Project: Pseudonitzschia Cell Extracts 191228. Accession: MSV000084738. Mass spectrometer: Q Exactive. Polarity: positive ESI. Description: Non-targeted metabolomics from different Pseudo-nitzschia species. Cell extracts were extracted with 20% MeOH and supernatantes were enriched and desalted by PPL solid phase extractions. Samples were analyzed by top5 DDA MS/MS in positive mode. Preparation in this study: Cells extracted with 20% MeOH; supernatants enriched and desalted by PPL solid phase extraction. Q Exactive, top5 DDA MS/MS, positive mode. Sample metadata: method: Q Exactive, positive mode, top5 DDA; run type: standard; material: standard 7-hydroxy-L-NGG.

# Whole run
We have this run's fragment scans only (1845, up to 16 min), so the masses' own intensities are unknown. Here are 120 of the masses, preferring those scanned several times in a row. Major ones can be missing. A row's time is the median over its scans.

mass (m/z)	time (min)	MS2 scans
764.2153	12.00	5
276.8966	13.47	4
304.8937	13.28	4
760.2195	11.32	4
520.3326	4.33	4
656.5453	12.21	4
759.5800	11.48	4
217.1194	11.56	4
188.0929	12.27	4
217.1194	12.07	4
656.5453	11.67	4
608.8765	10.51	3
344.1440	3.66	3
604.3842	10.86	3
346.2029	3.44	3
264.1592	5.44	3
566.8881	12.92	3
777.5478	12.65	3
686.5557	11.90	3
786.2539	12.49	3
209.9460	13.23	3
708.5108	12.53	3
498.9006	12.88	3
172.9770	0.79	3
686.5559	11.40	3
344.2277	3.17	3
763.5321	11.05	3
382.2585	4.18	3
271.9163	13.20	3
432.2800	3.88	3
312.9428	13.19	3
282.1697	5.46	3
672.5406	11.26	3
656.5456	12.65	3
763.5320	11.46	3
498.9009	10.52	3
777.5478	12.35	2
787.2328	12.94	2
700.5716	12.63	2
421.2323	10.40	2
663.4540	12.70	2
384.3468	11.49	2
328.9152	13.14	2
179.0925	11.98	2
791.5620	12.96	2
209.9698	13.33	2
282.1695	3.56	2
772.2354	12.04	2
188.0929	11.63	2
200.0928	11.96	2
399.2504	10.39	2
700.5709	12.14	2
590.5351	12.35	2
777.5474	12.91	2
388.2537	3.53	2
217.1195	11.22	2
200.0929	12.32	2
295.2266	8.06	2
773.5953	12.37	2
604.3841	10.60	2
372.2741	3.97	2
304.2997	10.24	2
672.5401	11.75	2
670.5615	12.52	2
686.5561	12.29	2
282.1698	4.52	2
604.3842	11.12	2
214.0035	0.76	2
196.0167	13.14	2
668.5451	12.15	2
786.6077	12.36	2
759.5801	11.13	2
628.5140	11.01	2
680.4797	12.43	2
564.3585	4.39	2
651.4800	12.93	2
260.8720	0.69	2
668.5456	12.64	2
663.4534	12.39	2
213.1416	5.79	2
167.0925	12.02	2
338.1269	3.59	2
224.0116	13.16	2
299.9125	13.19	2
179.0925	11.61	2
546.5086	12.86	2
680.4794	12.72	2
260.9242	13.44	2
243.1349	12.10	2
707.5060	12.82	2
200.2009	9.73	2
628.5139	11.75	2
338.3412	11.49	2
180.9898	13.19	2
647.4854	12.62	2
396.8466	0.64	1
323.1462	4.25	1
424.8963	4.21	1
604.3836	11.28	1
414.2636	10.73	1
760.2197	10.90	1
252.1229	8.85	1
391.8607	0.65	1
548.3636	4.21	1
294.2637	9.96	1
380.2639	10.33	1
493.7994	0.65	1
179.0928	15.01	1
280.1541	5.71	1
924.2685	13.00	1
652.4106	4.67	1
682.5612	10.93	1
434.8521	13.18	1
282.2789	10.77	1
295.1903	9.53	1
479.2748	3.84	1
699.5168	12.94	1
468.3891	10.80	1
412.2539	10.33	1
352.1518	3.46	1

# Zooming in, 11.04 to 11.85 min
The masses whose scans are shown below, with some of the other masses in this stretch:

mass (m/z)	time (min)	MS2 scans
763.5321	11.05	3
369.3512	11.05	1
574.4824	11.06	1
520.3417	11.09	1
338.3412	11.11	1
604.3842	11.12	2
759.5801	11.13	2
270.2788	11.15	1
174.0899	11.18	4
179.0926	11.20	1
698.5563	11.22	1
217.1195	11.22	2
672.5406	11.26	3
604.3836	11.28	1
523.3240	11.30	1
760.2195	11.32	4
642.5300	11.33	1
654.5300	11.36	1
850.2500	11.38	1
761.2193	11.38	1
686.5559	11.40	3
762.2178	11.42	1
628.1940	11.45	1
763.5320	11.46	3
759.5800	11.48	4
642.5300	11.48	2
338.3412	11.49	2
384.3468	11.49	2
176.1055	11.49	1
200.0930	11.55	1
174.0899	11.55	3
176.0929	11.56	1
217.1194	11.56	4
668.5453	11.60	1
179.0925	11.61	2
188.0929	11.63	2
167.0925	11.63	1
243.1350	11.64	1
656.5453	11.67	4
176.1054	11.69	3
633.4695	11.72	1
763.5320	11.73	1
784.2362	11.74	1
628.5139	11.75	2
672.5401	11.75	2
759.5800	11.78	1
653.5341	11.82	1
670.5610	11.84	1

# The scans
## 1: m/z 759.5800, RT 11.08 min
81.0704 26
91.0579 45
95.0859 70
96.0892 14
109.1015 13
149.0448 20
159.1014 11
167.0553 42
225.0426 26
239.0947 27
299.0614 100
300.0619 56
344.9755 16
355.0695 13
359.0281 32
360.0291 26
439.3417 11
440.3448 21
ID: Reads as siloxane background ion. Confidence 0.95.

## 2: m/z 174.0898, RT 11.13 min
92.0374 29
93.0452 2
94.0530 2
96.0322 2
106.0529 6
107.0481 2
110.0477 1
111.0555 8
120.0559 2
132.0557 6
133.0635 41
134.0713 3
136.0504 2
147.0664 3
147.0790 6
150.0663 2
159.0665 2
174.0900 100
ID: Precursor loses HCN to 147.0790. Formula: undetermined. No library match.

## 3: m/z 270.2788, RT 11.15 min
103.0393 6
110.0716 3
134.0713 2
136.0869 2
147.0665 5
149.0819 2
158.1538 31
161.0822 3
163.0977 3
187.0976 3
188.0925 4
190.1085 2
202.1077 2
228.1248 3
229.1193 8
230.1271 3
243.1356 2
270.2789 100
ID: Formula: undetermined. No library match.

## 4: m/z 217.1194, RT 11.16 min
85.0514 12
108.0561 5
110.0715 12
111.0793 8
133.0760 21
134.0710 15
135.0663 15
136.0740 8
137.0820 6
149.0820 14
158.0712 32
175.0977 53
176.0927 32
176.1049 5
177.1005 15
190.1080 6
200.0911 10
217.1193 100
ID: Best ion formula, uncertain: C10H13N6+. Confidence 0.74.
Assigned peaks: 108.0561 = C5H6N3+; 110.0715 = C5H8N3+; 133.0760 = C8H9N2+ loss of C2H4N4; 134.0710 = C7H8N3+ loss of C3H5N3; 135.0663 = C6H7N4+ loss of C4H6N2; 136.0740 = C6H8N4+•; 137.0820 = C6H9N4+ loss of C4H4N2; 149.0820 = C7H9N4+ loss of C3H4N2; 158.0712 = C9H8N3+ loss of CH5N3; 175.0977 = C9H11N4+ loss of CH2N2; 176.0927 = C8H10N5+ loss of C2H3N; 217.1193 = C10H13N6+ precursor

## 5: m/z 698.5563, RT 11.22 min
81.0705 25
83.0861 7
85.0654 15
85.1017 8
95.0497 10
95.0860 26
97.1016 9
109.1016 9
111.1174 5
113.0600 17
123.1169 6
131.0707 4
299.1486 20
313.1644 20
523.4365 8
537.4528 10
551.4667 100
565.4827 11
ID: Best ion formula, uncertain: C40H76NO8+. Confidence 0.77.
Assigned peaks: 81.0705 = C6H9+; 83.0861 = C6H11+; 85.0654 = C5H9O+; 85.1017 = C6H13+; 95.0497 = C6H7O+; 95.0860 = C7H11+; 97.1016 = C7H13+; 109.1016 = C8H13+; 111.1174 = C8H15+; 113.0600 = C6H9O2+; 123.1169 = C9H15+; 131.0707 = C6H11O3+; 313.1644 = C16H25O6+; 523.4365 = C32H59O5+; 537.4528 = C33H61O5+; 565.4827 = C35H65O5+

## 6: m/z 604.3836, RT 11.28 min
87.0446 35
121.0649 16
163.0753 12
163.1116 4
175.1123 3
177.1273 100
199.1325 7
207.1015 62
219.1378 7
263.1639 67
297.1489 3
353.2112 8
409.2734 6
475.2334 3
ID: Likely Cc1cc(CCC(=O)OCCOCCOCCOC(=O)CCc2cc(C)c(O)c(C(C)(C)C)c2)cc(C(C)(C)C)c1O (C34H50O8, [M+NH4]+). Confidence 0.83. Class: Benzene and substituted derivatives.
Assigned peaks: 87.0446 = C4H7O2+; 121.0649 = C8H9O+; 163.0753 = C10H11O2+; 163.1116 = C11H15O+ from *c1cc(C)c(O)c(C(C)(C)C)c1; 177.1273 = C12H17O+ from *Cc1cc(C)c(O)c(C(C)(C)C)c1; 199.1325 = C11H19O3+; 207.1015 = C12H15O3+; 219.1378 = C14H19O2+ from *C(=O)CCc1cc(C)c(O)c(C(C)(C)C)c1; 263.1639 = C16H23O3+ from *CCOC(=O)CCc1cc(C)c(O)c(C(C)(C)C)c1; 353.2112 = C23H29O3+
Structure candidates for C34H50O8 [M+NH4]+, most likely first: Cc1cc(CCC(=O)OCCOCCOCCOC(=O)CCc2cc(C)c(O)c(C(C)(C)C)c2)cc(C(C)(C)C)c1O (0.83); not listed (0.17)

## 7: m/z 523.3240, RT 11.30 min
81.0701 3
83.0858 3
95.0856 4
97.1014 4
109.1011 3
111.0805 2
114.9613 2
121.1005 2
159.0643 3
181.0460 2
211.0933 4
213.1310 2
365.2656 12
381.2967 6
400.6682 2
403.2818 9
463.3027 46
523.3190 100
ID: Formula: undetermined. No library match.

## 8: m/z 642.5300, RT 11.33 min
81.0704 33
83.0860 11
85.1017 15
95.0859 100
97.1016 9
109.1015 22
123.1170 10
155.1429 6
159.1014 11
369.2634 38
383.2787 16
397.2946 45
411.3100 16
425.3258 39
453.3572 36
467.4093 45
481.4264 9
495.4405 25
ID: Best ion formula, uncertain: C37H72NO7+.

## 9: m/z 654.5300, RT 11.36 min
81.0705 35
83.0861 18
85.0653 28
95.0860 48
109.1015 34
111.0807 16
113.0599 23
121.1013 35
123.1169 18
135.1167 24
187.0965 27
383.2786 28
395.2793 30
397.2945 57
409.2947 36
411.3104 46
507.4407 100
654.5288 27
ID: Best ion formula, uncertain: C38H72NO7+.
Assigned peaks: 81.0705 = C6H9+; 83.0861 = C6H11+; 85.0653 = C5H9O+; 95.0860 = C7H11+; 109.1015 = C8H13+; 111.0807 = C7H11O+; 113.0599 = C6H9O2+; 121.1013 = C9H13+; 123.1169 = C9H15+; 135.1167 = C10H15+; 187.0965 = C9H15O4+; 395.2793 = C23H39O5+; 409.2947 = C24H41O5+; 411.3104 = C24H43O5+; 507.4407 = C32H59O4+; 654.5288 = C38H72NO7+ precursor

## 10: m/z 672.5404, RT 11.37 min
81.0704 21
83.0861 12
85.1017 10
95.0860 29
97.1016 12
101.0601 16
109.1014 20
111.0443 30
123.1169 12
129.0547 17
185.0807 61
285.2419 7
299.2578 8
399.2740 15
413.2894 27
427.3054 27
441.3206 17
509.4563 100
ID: Best ion formula, uncertain: C38H74NO8+. Confidence 0.62.
Assigned peaks: 81.0704 = C6H9+; 83.0861 = C6H11+; 85.1017 = C6H13+; 95.0860 = C7H11+; 97.1016 = C7H13+; 101.0601 = C5H9O2+; 109.1014 = C8H13+; 111.0443 = C6H7O2+; 123.1169 = C9H15+; 129.0547 = C6H9O3+; 185.0807 = C9H13O4+; 399.2740 = C22H39O6+; 427.3054 = C24H43O6+; 509.4563 = C32H61O4+

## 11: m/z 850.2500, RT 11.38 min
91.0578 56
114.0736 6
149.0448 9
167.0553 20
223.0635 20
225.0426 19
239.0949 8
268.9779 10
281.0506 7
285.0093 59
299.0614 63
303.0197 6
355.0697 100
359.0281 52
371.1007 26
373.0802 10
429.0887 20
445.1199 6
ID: Reads as siloxane background ion. Confidence 0.95.

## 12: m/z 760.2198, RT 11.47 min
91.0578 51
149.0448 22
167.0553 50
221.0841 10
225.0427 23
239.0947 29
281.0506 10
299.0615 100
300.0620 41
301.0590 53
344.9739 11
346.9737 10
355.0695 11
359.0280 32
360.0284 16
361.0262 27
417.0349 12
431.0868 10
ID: Formula: undetermined. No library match.

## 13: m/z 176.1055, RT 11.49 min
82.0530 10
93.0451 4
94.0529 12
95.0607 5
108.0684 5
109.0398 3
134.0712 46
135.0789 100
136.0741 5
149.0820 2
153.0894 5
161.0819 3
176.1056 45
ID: Formula: undetermined. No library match.

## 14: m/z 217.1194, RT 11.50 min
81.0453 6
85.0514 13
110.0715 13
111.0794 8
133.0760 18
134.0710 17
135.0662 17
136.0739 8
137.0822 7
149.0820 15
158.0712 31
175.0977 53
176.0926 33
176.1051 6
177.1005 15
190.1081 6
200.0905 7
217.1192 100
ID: Best ion formula, uncertain: C10H13N6+. Confidence 0.74.
Assigned peaks: 81.0453 = C4H5N2+; 110.0715 = C5H8N3+; 133.0760 = C8H9N2+ loss of C2H4N4; 134.0710 = C7H8N3+ loss of C3H5N3; 135.0662 = C6H7N4+ loss of C4H6N2; 136.0739 = C6H8N4+•; 137.0822 = C6H9N4+ loss of C4H4N2; 149.0820 = C7H9N4+ loss of C3H4N2; 158.0712 = C9H8N3+ loss of CH5N3; 175.0977 = C9H11N4+ loss of CH2N2; 176.0926 = C8H10N5+ loss of C2H3N; 176.1051 = C9H12N4+•; 217.1192 = C10H13N6+ precursor

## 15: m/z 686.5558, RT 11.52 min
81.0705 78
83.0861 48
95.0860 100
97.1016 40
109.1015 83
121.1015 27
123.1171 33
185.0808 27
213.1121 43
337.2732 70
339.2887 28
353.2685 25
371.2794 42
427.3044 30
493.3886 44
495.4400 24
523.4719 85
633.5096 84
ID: Best ion formula, uncertain: C39H76NO8+.
Assigned peaks: 81.0705 = C6H9+; 83.0861 = C6H11+; 95.0860 = C7H11+; 97.1016 = C7H13+; 109.1015 = C8H13+; 121.1015 = C9H13+; 123.1171 = C9H15+; 185.0808 = C9H13O4+; 213.1121 = C11H17O4+; 371.2794 = C21H39O5+; 523.4719 = C33H63O4+; 633.5096 = C39H69O6+ loss of 2 H2O + NH3

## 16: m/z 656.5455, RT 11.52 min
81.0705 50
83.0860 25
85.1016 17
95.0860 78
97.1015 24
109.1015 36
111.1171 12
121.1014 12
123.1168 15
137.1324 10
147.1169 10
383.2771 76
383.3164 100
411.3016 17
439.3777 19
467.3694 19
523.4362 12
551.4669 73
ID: Best ion formula, uncertain: C38H74NO7+.
Assigned peaks: 81.0705 = C6H9+; 83.0860 = C6H11+; 85.1016 = C6H13+; 95.0860 = C7H11+; 97.1015 = C7H13+; 109.1015 = C8H13+; 111.1171 = C8H15+; 121.1014 = C9H13+; 123.1168 = C9H15+; 137.1324 = C10H17+; 147.1169 = C11H15+; 383.3164 = C23H43O4+; 523.4362 = C32H59O5+; 551.4669 = C34H63O5+

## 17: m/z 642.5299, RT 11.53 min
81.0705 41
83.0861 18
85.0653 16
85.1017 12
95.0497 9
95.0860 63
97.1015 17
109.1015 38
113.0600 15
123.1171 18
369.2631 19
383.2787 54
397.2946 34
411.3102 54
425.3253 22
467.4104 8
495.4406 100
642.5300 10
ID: Best ion formula, uncertain: C37H72NO7+.
Assigned peaks: 81.0705 = C6H9+; 83.0861 = C6H11+; 85.0653 = C5H9O+; 85.1017 = C6H13+; 95.0497 = C6H7O+; 95.0860 = C7H11+; 97.1015 = C7H13+; 109.1015 = C8H13+; 113.0600 = C6H9O2+; 123.1171 = C9H15+; 467.4104 = C29H55O4+; 495.4406 = C31H59O4+; 642.5300 = C37H72NO7+ precursor

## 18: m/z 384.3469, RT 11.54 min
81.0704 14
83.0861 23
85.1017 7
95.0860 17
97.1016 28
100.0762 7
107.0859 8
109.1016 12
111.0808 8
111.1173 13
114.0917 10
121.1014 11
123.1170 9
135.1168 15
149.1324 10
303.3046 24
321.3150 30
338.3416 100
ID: Likely formula C23H45NO3 ([M+H]+, ion C23H46NO3+). Confidence 0.98.
Assigned peaks: 81.0704 = C6H9+; 83.0861 = C6H11+; 85.1017 = C6H13+; 95.0860 = C7H11+; 97.1016 = C7H13+; 100.0762 = C5H10NO+; 107.0859 = C8H11+; 109.1016 = C8H13+; 111.0808 = C7H11O+; 111.1173 = C8H15+; 114.0917 = C6H12NO+; 121.1014 = C9H13+; 123.1170 = C9H15+; 135.1168 = C10H15+; 149.1324 = C11H17+; 303.3046 = C22H39+
Structure candidates for C23H45NO3 [M+H]+, most likely first: 23-amino-23-oxotricosanoic acid, NC(=O)CCCCCCCCCCCCCCCCCCCCCC(=O)O (0.14); not listed (0.86)

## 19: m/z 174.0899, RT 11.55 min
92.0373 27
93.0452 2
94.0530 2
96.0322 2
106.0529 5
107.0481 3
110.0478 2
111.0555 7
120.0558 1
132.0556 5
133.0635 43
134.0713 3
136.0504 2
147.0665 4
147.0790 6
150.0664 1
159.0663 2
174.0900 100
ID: Precursor loses HCN to 147.0790. Formula: undetermined. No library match.

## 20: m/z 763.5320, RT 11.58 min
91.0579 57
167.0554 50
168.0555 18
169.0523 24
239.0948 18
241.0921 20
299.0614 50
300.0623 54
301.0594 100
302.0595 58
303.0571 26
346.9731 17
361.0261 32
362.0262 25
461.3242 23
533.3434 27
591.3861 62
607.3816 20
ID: Formula: undetermined. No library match.

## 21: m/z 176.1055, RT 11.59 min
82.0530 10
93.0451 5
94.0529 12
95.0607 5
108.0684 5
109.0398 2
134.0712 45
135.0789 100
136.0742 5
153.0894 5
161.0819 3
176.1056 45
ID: Formula: undetermined. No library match.

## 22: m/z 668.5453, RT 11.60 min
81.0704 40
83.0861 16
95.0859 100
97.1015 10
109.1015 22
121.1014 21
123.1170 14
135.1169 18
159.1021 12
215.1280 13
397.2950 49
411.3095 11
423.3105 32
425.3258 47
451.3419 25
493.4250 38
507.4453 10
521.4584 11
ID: Best ion formula, uncertain: C39H74NO7+.
Assigned peaks: 81.0704 = C6H9+; 83.0861 = C6H11+; 95.0859 = C7H11+; 97.1015 = C7H13+; 109.1015 = C8H13+; 121.1014 = C9H13+; 123.1170 = C9H15+; 135.1169 = C10H15+; 159.1021 = C8H15O3+; 215.1280 = C11H19O4+; 397.2950 = C23H41O5+; 423.3105 = C25H43O5+; 451.3419 = C27H47O5+; 493.4250 = C31H57O4+; 521.4584 = C33H61O4+

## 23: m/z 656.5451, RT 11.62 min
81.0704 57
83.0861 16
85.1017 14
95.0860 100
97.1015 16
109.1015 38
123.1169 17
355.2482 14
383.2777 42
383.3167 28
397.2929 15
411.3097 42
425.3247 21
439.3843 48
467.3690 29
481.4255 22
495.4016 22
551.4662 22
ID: Best ion formula, uncertain: C38H74NO7+.
Assigned peaks: 81.0704 = C6H9+; 83.0861 = C6H11+; 85.1017 = C6H13+; 95.0860 = C7H11+; 97.1015 = C7H13+; 109.1015 = C8H13+; 123.1169 = C9H15+; 355.2482 = C20H35O5+; 383.3167 = C23H43O4+; 481.4255 = C30H57O4+

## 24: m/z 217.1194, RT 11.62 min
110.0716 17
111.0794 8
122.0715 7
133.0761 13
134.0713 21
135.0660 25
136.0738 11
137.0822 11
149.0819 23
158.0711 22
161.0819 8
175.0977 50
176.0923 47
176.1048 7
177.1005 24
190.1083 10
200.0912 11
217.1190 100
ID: Best ion formula, uncertain: C10H13N6+. Confidence 0.74.
Assigned peaks: 110.0716 = C5H8N3+; 122.0715 = C6H8N3+ loss of C4H5N3; 133.0761 = C8H9N2+ loss of C2H4N4; 134.0713 = C7H8N3+ loss of C3H5N3; 135.0660 = C6H7N4+ loss of C4H6N2; 136.0738 = C6H8N4+•; 137.0822 = C6H9N4+ loss of C4H4N2; 149.0819 = C7H9N4+ loss of C3H4N2; 158.0711 = C9H8N3+ loss of CH5N3; 161.0819 = C8H9N4+ loss of C2H4N2; 175.0977 = C9H11N4+ loss of CH2N2; 177.1005 = C8H11N5+•; 190.1083 = C9H12N5+ loss of HCN; 217.1190 = C10H13N6+ precursor

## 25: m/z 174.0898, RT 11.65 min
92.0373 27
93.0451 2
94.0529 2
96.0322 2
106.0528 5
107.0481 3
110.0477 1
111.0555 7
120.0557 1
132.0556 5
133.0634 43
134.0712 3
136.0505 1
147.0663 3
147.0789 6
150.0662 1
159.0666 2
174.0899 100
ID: Precursor loses HCN to 147.0789. Formula: undetermined. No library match.

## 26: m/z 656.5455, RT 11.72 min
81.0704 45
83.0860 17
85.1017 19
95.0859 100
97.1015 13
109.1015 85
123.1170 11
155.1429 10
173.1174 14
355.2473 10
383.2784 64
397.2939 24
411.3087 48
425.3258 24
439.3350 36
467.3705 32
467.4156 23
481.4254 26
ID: Best ion formula, uncertain: C38H74NO7+.
Assigned peaks: 81.0704 = C6H9+; 83.0860 = C6H11+; 85.1017 = C6H13+; 95.0859 = C7H11+; 97.1015 = C7H13+; 109.1015 = C8H13+; 123.1170 = C9H15+; 155.1429 = C10H19O+; 173.1174 = C9H17O3+; 481.4254 = C30H57O4+

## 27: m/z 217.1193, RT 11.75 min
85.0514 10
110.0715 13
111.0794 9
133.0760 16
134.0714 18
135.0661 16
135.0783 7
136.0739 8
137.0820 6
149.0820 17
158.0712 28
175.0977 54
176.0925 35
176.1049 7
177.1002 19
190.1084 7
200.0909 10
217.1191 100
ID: Best ion formula, uncertain: C10H13N6+. Confidence 0.74.
Assigned peaks: 110.0715 = C5H8N3+; 133.0760 = C8H9N2+ loss of C2H4N4; 134.0714 = C7H8N3+ loss of C3H5N3; 135.0661 = C6H7N4+ loss of C4H6N2; 136.0739 = C6H8N4+•; 137.0820 = C6H9N4+ loss of C4H4N2; 149.0820 = C7H9N4+ loss of C3H4N2; 158.0712 = C9H8N3+ loss of CH5N3; 175.0977 = C9H11N4+ loss of CH2N2; 190.1084 = C9H12N5+ loss of HCN; 217.1191 = C10H13N6+ precursor

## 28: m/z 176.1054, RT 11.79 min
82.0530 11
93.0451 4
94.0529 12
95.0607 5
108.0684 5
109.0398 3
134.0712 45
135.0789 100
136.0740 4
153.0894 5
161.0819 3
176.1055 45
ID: Formula: undetermined. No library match.

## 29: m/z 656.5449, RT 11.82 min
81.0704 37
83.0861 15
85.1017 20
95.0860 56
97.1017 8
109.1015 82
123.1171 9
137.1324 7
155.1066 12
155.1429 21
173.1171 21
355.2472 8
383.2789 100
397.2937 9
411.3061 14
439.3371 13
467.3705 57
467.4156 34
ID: Best ion formula, uncertain: C38H74NO7+. Confidence 0.80.
Assigned peaks: 81.0704 = C6H9+; 83.0861 = C6H11+; 85.1017 = C6H13+; 95.0860 = C7H11+; 97.1017 = C7H13+; 109.1015 = C8H13+; 123.1171 = C9H15+; 137.1324 = C10H17+; 155.1066 = C9H15O2+; 155.1429 = C10H19O+; 173.1171 = C9H17O3+

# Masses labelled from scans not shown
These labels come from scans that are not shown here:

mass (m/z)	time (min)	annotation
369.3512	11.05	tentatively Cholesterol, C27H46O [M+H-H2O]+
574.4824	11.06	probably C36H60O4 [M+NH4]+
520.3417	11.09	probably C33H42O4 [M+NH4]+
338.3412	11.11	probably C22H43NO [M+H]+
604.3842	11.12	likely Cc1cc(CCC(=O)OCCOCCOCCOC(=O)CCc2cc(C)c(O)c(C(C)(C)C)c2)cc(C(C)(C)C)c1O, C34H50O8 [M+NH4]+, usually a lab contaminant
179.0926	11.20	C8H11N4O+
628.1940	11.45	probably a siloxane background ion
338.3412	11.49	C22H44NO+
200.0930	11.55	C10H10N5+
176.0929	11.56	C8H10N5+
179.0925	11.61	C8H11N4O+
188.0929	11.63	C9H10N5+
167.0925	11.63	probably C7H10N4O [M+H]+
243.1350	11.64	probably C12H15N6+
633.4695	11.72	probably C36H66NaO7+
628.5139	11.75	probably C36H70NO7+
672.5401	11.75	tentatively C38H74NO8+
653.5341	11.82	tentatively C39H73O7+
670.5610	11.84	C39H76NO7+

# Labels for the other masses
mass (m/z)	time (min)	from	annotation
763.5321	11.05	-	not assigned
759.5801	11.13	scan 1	probably a siloxane background ion
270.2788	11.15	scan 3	not assigned
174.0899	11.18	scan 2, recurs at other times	not assigned (perhaps background, or a peak's tail)
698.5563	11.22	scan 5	tentatively C40H76NO8+
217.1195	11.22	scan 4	tentatively C10H13N6+
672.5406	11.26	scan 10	tentatively C38H74NO8+
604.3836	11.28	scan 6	likely Cc1cc(CCC(=O)OCCOCCOCCOC(=O)CCc2cc(C)c(O)c(C(C)(C)C)c2)cc(C(C)(C)C)c1O, C34H50O8 [M+NH4]+, usually a lab contaminant
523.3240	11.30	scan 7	not assigned
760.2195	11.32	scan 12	not assigned
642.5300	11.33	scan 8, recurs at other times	tentatively C37H72NO7+ (perhaps background, or a peak's tail)
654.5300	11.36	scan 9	tentatively C38H72NO7+
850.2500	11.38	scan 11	probably a siloxane background ion
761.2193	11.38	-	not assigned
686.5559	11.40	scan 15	tentatively C39H76NO8+
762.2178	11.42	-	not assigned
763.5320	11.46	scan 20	not assigned
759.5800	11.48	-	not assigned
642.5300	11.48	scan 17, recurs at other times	tentatively C37H72NO7+ (perhaps background, or a peak's tail)
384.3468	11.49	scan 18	probably C23H45NO3 [M+H]+
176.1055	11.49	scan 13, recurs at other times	not assigned (perhaps background, or a peak's tail)
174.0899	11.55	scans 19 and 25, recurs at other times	not assigned (perhaps background, or a peak's tail)
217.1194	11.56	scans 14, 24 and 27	tentatively C10H13N6+
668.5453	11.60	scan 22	tentatively C39H74NO7+
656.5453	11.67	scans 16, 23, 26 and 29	tentatively C38H74NO7+
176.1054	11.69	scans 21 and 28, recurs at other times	not assigned (perhaps background, or a peak's tail)
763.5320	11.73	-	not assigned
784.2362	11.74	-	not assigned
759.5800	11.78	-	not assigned